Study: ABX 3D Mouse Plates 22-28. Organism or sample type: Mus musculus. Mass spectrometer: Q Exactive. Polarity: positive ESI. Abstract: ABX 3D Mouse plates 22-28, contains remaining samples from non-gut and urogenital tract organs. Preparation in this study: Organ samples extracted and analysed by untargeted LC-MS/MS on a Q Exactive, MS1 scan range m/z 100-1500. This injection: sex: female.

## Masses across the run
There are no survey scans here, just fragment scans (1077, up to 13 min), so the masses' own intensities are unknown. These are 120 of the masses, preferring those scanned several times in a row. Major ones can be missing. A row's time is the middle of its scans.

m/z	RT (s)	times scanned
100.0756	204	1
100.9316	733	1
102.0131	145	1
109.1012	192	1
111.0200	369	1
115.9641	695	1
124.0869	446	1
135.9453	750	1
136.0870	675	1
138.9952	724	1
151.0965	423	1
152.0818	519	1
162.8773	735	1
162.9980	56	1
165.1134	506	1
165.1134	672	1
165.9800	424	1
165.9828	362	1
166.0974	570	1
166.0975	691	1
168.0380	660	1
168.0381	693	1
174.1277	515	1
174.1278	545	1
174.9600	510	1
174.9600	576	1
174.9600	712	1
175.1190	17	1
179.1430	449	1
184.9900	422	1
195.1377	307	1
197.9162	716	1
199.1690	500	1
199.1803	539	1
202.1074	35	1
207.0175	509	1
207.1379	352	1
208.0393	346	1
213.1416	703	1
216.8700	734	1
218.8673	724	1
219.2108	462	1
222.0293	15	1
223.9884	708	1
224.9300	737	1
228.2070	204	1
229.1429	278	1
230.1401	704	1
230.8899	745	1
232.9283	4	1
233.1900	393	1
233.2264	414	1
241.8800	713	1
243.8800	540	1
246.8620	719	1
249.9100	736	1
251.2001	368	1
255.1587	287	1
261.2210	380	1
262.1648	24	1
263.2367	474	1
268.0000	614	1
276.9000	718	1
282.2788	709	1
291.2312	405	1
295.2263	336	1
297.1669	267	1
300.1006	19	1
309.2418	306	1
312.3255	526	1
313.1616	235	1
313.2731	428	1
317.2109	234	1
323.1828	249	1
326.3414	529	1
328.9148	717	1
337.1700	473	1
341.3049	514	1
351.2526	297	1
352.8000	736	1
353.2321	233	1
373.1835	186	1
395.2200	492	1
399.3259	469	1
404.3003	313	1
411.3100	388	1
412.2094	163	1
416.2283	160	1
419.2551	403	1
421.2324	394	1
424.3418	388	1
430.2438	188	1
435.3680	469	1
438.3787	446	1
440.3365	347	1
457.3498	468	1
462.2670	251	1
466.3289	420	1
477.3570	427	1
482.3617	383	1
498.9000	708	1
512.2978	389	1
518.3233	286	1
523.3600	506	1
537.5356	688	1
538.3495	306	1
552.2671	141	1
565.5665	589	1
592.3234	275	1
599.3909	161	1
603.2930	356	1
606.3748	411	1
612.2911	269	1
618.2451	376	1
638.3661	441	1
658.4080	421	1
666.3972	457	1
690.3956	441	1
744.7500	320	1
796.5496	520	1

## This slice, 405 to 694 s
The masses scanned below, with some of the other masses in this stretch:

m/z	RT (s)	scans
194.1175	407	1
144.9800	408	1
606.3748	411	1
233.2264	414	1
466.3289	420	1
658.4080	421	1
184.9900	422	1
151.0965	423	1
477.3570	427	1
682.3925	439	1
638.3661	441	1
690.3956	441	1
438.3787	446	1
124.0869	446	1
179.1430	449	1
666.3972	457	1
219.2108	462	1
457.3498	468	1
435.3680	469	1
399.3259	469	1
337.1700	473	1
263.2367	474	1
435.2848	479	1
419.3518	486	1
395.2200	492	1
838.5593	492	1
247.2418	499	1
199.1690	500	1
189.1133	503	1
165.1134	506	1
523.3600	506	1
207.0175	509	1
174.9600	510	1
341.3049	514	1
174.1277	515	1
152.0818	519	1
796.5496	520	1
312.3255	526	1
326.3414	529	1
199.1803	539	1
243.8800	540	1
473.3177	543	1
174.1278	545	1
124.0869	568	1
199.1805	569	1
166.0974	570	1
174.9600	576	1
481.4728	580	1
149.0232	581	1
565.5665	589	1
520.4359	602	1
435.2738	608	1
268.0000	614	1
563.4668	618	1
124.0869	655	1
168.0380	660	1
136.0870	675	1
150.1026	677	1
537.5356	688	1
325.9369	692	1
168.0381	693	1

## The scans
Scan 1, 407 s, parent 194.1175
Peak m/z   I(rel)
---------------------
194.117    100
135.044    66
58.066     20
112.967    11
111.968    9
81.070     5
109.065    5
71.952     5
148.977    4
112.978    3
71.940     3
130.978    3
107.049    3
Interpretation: Tentatively (4-carboxyphenyl)methyl-trimethylazanium, C[N+](C)(C)Cc1ccc(C(=O)O)cc1 (C11H16NO2, [M]+).
Fragment ions: m/z 58.066 C3H8N+; m/z 81.070 C6H9+; m/z 107.049 C7H7O+ (loss of C4H9NO); m/z 109.065 C7H9O+ (loss of C4H7NO); m/z 135.044 C8H7O2+ (loss of C3H9N); m/z 194.117 precursor
Chance of each structure for C11H16NO2 [M]+: (4-carboxyphenyl)methyl-trimethylazanium, C[N+](C)(C)Cc1ccc(C(=O)O)cc1, p=51%; not listed, p=49%

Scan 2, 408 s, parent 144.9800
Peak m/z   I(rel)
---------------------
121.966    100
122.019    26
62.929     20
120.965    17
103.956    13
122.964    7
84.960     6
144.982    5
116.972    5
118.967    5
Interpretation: Likely inorganic or metal-containing ion.

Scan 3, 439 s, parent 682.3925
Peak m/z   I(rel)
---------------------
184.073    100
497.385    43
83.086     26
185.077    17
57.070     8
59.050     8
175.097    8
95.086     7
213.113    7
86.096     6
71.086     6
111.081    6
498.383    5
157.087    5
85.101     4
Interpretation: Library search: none. Ranked ion formulas (unconfirmed): C37H57NNaO9+, score 0.19. Fragments with one fitting formula: 111.081 C7H11O+, 95.086 C7H11+, 86.096 C5H12N+, 83.086 C6H11+, 71.086 C5H11+, 59.050 C3H7O+, 57.070 C4H9+.

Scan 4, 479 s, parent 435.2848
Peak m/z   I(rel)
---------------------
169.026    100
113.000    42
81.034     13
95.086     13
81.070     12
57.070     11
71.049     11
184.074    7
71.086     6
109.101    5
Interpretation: Ion C22H44O6P+, likely [M+H]+ of C22H43O6P; structure open.
Fragment ions: m/z 57.070 C4H9+; m/z 71.049 C4H7O+; m/z 71.086 C5H11+; m/z 81.034 C5H5O+; m/z 81.070 C6H9+; m/z 95.086 C7H11+; m/z 109.101 C8H13+; m/z 113.000 CH6O4P+; m/z 169.026 C4H10O5P+
Chance of each structure for C22H43O6P [M+H]+: CCCCCCCCC=CCCCCCCC=COCC(O)COP(=O)(O)OC (in silico), p=15%; not listed, p=85%

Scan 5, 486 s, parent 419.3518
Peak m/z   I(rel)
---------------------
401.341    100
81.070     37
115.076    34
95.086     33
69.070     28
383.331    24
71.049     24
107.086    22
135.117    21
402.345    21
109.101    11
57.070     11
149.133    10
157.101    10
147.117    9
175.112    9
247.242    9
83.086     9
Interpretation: Composition C27H47O3+; not identified further. Class: Steroids and steroid derivatives.
Fragment ions: m/z 57.070 C4H9+; m/z 69.070 C5H9+; m/z 71.049 C4H7O+; m/z 81.070 C6H9+; m/z 83.086 C6H11+; m/z 95.086 C7H11+; m/z 107.086 C8H11+; m/z 109.101 C8H13+; m/z 115.076 C6H11O2+; m/z 135.117 C10H15+; m/z 147.117 C11H15+; m/z 149.133 C11H17+; m/z 157.101 C12H13+; m/z 175.112 C12H15O+; m/z 247.242 C18H31+; m/z 383.331 C27H43O+ (loss of 2 H2O); m/z 401.341 C27H45O2+ (loss of H2O)

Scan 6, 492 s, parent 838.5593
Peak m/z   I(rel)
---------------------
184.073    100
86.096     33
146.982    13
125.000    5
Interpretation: Composition C46H81NO10P+; not identified further. Class: Glycerophospholipids.
Fragment ions: m/z 86.096 C5H12N+; m/z 125.000 C2H6O4P+; m/z 184.073 C5H15NO4P+

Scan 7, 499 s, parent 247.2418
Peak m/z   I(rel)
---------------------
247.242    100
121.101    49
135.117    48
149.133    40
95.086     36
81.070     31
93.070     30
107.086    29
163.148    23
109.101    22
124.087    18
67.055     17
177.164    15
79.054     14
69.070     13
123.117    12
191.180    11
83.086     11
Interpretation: Composition C18H31+; not identified further.
Fragment ions: m/z 67.055 C5H7+; m/z 69.070 C5H9+; m/z 79.054 C6H7+; m/z 81.070 C6H9+; m/z 83.086 C6H11+; m/z 93.070 C7H9+; m/z 95.086 C7H11+; m/z 107.086 C8H11+; m/z 109.101 C8H13+; m/z 121.101 C9H13+; m/z 123.117 C9H15+; m/z 135.117 C10H15+; m/z 149.133 C11H17+ (loss of C7H14); m/z 163.148 C12H19+ (loss of C6H12); m/z 177.164 C13H21+ (loss of C5H10); m/z 191.180 C14H23+ (loss of C4H8); m/z 247.242 precursor

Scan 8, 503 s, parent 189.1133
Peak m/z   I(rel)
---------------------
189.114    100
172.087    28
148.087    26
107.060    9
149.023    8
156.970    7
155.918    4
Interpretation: Composition C10H13N4+; not identified further.
Fragment ions: m/z 107.060 C6H7N2+ (loss of C4H6N2); m/z 148.087 C8H10N3+ (loss of C2H3N); m/z 172.087 C10H10N3+ (loss of NH3); m/z 189.114 precursor

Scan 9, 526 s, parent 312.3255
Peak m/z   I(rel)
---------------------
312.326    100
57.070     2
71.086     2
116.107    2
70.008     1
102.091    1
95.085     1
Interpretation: Ion C20H42NO+, likely [M+H]+ of C20H41NO; structure open.
Fragment ions: m/z 57.070 C4H9+; m/z 71.086 C5H11+; m/z 95.085 C7H11+; m/z 102.091 C5H12NO+; m/z 116.107 C6H14NO+; m/z 312.326 precursor

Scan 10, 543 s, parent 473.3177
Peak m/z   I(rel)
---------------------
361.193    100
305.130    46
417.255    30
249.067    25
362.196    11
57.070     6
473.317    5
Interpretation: Ion C29H46O3P+, likely [M+H]+ of C29H45O3P; structure open. Class: Benzene and substituted derivatives.
Fragment ions: m/z 57.070 C4H9+; m/z 249.067 C13H14O3P+; m/z 305.130 C17H22O3P+; m/z 361.193 C21H30O3P+; m/z 417.255 C25H38O3P+ (loss of C4H8); m/z 473.317 precursor
Chance of each structure for C29H45O3P [M+H]+: CC(C)(C)c1ccc(OP(C)(=O)Oc2ccc(C(C)(C)C)cc2C(C)(C)C)c(C(C)(C)C)c1, p=25%; bis(2,4-ditert-butylphenyl) methyl phosphite, COP(Oc1ccc(C(C)(C)C)cc1C(C)(C)C)Oc1ccc(C(C)(C)C)cc1C(C)(C)C, p=14%; Cc1cc(C(C)(C)C)c(OP(O)Oc2ccc(C(C)(C)C)cc2C(C)(C)C)c(C(C)(C)C)c1, p=11%; not listed, p=50%

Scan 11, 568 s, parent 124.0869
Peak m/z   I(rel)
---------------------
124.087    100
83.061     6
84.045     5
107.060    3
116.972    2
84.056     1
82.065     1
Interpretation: Composition C6H10N3+; not identified further. Class: Diazines.
Fragment ions: m/z 82.065 C5H8N+ (loss of CH2N2); m/z 83.061 C4H7N2+ (loss of C2H3N); m/z 84.056 C3H6N3+ (loss of C3H4); m/z 107.060 C6H7N2+ (loss of NH3); m/z 124.087 precursor

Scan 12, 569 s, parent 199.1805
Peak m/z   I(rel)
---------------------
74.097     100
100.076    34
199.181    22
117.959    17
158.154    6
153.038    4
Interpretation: Ion C11H23N2O+, likely [M+H]+ of C11H22N2O; structure open. Class: Organic carbonic acids and derivatives.
Fragment ions: m/z 74.097 C4H12N+; m/z 100.076 C5H10NO+ (loss of C6H13N); m/z 158.154 C9H20NO+ (loss of C2H3N); m/z 199.181 precursor
Chance of each structure for C11H22N2O [M+H]+: 3-cyclohexyl-1,1-diethylurea, CCN(CC)C(=O)NC1CCCCC1, p=35%; not listed, p=65%

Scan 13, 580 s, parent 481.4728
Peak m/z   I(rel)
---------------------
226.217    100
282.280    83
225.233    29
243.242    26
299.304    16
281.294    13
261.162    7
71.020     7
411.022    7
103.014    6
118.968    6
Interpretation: Ion C30H61N2O2+, likely [M+H]+ of C30H60N2O2; structure open.
Fragment ions: m/z 225.233 C14H29N2+; m/z 226.217 C14H28NO+; m/z 243.242 C14H31N2O+; m/z 281.294 C18H37N2+; m/z 282.280 C18H36NO+
Chance of each structure for C30H60N2O2 [M+H]+: CCCCCCCCCCCCCCCC(=O)NCCNC(=O)CCCCCCCCCCC (in silico), p=18%; not listed, p=82%

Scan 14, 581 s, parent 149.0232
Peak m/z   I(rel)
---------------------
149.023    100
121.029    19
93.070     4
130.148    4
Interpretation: Composition C8H5O3+; not identified further.
Fragment ions: m/z 121.029 C7H5O2+ (loss of CO); m/z 149.023 precursor

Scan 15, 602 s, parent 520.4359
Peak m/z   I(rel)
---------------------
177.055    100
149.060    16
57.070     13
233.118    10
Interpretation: Ion C32H58NO4+, likely [M+NH4]+ of C32H54O4; structure open.
Fragment ions: m/z 57.070 C4H9+; m/z 149.060 C9H9O2+; m/z 177.055 C10H9O3+; m/z 233.118 C14H17O3+

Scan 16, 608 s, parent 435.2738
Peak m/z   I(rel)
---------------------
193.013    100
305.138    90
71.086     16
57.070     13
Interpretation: Ion C25H39O6+, likely [M+H]+ of C25H38O6; structure open. Class: Benzene and substituted derivatives.
Fragment ions: m/z 57.070 C4H9+; m/z 71.086 C5H11+; m/z 193.013 C9H5O5+; m/z 305.138 C17H21O5+
Chance of each structure for C25H38O6 [M+H]+: 2,5-bis(2-ethylhexoxycarbonyl)benzoic acid, CCCCC(CC)COC(=O)c1ccc(C(=O)OCC(CC)CCCC)c(C(=O)O)c1, p=10%; 2,4-Di-(2-ethylhexyl) trimellitate, CCCCC(CC)COC(=O)c1ccc(C(=O)O)c(C(=O)OCC(CC)CCCC)c1, p=6%; 3,4-bis(2-ethylhexoxycarbonyl)benzoic acid, CCCCC(CC)COC(=O)c1ccc(C(=O)O)cc1C(=O)OCC(CC)CCCC, p=6%; 2,5-bis(octoxycarbonyl)benzoic acid, CCCCCCCCOC(=O)c1ccc(C(=O)OCCCCCCCC)c(C(=O)O)c1, p=4%; not listed, p=74%

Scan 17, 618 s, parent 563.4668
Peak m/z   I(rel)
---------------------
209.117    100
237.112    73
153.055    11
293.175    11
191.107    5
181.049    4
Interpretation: Ion C35H63O5+, likely [M+H]+ of C35H62O5; structure open.
Fragment ions: m/z 153.055 C8H9O3+; m/z 181.049 C9H9O4+; m/z 191.107 C12H15O2+; m/z 209.117 C12H17O3+; m/z 237.112 C13H17O4+; m/z 293.175 C17H25O4+

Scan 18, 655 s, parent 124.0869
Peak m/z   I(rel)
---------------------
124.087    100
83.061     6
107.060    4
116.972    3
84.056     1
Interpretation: Composition C6H10N3+; not identified further. Class: Diazines.
Fragment ions: m/z 83.061 C4H7N2+ (loss of C2H3N); m/z 84.056 C3H6N3+ (loss of C3H4); m/z 107.060 C6H7N2+ (loss of NH3); m/z 124.087 precursor

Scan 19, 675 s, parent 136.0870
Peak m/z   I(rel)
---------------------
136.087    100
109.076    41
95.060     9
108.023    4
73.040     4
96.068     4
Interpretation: Composition C7H10N3+; not identified further.
Fragment ions: m/z 95.060 C5H7N2+ (loss of C2H3N); m/z 109.076 C6H9N2+ (loss of HCN); m/z 136.087 precursor

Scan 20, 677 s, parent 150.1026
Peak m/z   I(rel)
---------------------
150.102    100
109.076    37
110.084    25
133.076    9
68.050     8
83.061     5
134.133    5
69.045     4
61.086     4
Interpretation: Composition C8H12N3+; not identified further.
Fragment ions: m/z 68.050 C4H6N+ (loss of C4H6N2); m/z 69.045 C3H5N2+ (loss of C5H7N); m/z 83.061 C4H7N2+ (loss of C4H5N); m/z 109.076 C6H9N2+ (loss of C2H3N); m/z 133.076 C8H9N2+ (loss of NH3); m/z 150.102 precursor

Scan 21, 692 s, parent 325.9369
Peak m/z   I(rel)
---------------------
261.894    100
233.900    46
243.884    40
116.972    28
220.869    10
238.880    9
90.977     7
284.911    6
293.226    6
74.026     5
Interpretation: Likely inorganic or metal-containing ion.

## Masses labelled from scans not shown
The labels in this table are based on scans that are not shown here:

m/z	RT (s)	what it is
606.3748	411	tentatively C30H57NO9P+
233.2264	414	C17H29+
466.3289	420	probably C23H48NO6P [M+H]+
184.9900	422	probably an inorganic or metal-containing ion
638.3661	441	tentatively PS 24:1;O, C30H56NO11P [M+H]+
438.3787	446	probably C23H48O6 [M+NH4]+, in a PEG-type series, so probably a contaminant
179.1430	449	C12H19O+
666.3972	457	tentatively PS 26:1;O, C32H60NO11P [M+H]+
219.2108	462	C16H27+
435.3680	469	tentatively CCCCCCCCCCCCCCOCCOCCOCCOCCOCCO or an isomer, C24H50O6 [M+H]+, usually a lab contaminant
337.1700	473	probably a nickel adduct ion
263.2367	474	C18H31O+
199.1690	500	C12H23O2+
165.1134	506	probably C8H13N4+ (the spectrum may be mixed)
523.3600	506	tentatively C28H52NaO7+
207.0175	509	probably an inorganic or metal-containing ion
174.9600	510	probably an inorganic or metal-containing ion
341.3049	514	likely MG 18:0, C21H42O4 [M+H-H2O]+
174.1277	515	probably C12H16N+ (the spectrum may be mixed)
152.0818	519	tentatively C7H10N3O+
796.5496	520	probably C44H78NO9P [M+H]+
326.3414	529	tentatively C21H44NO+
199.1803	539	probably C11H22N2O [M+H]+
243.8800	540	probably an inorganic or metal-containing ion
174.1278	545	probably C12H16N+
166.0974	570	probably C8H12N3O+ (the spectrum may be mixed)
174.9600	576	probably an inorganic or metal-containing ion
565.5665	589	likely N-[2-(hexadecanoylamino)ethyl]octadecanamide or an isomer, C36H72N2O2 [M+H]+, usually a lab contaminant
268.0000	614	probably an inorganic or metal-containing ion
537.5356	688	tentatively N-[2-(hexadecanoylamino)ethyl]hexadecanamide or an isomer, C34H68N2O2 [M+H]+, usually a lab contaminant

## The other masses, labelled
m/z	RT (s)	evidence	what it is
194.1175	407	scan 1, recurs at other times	tentatively (4-carboxyphenyl)methyl-trimethylazanium, C11H16NO2 [M]+, usually a lab contaminant (perhaps background, or a peak's tail)
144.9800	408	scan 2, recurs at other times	probably an inorganic or metal-containing ion (perhaps background, or a peak's tail)
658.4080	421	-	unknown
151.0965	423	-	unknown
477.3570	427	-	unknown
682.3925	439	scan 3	unknown
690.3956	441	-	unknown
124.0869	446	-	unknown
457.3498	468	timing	probably [M+Na]+ of the molecule that gives 435.3680 (tentatively CCCCCCCCCCCCCCOCCOCCOCCOCCOCCO or an isomer), usually a lab contaminant
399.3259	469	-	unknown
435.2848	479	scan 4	probably C22H43O6P [M+H]+
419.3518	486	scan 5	C27H47O3+
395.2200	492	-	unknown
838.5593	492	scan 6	C46H81NO10P+
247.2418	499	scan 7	C18H31+
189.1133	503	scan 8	C10H13N4+
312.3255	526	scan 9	probably C20H41NO [M+H]+
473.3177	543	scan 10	probably C29H45O3P [M+H]+
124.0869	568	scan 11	C6H10N3+
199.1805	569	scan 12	probably C11H22N2O [M+H]+
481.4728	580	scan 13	probably C30H60N2O2 [M+H]+
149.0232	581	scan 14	C8H5O3+
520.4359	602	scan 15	probably C32H54O4 [M+NH4]+
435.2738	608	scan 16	probably C25H38O6 [M+H]+
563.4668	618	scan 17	probably C35H62O5 [M+H]+
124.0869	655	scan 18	C6H10N3+
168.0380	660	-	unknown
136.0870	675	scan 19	C7H10N3+
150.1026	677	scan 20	C8H12N3+
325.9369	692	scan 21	probably an inorganic or metal-containing ion
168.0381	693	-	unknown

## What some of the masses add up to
- At 469 s, 2 masses probably come from one molecule, tentatively CCCCCCCCCCCCCCOCCOCCOCCOCCOCCO or an isomer (C24H50O6), usually a lab contaminant: 435.3680 [M+H]+ and 457.3498 [M+Na]+.